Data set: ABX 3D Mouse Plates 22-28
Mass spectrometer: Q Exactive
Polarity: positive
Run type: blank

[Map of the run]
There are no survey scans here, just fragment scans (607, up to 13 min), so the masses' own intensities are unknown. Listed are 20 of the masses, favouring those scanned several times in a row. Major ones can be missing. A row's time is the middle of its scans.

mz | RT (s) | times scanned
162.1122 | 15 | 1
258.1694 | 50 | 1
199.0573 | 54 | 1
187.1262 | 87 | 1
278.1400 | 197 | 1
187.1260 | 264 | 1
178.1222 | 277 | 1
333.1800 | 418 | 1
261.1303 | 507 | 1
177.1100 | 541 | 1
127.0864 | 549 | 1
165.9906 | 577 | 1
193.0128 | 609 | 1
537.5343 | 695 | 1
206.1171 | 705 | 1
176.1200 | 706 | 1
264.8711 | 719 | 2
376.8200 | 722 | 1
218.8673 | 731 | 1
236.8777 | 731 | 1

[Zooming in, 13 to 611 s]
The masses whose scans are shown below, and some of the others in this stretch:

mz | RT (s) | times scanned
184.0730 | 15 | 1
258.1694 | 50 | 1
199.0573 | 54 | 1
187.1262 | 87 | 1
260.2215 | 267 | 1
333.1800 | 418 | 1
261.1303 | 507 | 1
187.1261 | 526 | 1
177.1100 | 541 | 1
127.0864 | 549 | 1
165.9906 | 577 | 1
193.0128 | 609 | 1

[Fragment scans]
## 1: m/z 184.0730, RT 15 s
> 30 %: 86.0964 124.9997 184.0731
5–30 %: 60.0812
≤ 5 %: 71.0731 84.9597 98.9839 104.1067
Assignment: Neutral formula C5H14NO4P ([M+H]+); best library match Phosphocholine, SMILES C[N+](C)(C)CCOP(=O)([O-])O. Compound class: Organic nitrogen compounds > Organonitrogen compounds.
Peaks:
184.0731 = precursor
124.9997 = C2H6O4P+ loss of C3H9N
104.1067 = C5H14NO+ choline
98.9839 = H4O4P+ loss of C5H11N
86.0964 = C5H12N+ loss of H3PO4
60.0812 = C3H10N+ protonated trimethylamine

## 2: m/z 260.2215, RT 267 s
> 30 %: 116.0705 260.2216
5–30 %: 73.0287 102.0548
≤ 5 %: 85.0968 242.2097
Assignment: C14H30NO3+; most likely C14H29NO3 as [M+H]+. No structure assigned.
Peaks:
260.2216 = precursor
116.0705 = C5H10NO2+
102.0548 = C4H8NO2+
73.0287 = C3H5O2+

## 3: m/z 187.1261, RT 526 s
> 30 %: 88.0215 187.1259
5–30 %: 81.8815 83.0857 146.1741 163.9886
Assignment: C9H19N2S+; most likely C9H18N2S as [M+H]+. No structure assigned.
Candidates for C9H18N2S [M+H]+, with the chance of each:
4% 3-butyl-2,3,6,7-tetrahydro-1,4-thiazepin-5-amine, CCCCC1CSCCC(N)=N1
4% N,4-diethyl-4-methyl-1,3-thiazinan-2-imine, CCN=C1NC(C)(CC)CCS1
3% CSCC(N)=NC1CCCCC1 (in silico)
89% something else
Peaks:
187.1259 = precursor
88.0215 = C3H6NS+ loss of C6H13N
83.0857 = C6H11+

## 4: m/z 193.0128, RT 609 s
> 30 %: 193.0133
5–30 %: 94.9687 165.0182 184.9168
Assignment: C9H5O5+; most likely C9H4O5 as [M+H]+. No structure assigned.
Candidates for C9H4O5 [M+H]+, with the chance of each:
41% Trimellitic anhydride, O=C(O)c1ccc2c(c1)C(=O)OC2=O
17% 3H-furo[3,4-f][1,2]benzodioxole-5,7-dione, O=C1OC(=O)c2cc3c(cc21)COO3
42% something else
Peaks:
193.0133 = precursor
165.0182 = C8H5O4+ loss of CO

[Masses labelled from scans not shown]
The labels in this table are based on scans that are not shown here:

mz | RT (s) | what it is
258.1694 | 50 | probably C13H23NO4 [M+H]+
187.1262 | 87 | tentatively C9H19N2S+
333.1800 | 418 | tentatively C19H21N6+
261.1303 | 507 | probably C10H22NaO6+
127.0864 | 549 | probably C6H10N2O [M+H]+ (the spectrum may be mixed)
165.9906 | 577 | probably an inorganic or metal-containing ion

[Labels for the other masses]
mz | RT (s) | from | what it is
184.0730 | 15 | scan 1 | putatively Phosphocholine, C5H14NO4P [M+H]+
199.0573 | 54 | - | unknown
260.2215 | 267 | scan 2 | probably C14H29NO3 [M+H]+
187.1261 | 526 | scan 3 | probably C9H18N2S [M+H]+
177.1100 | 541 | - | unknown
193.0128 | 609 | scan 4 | probably C9H4O5 [M+H]+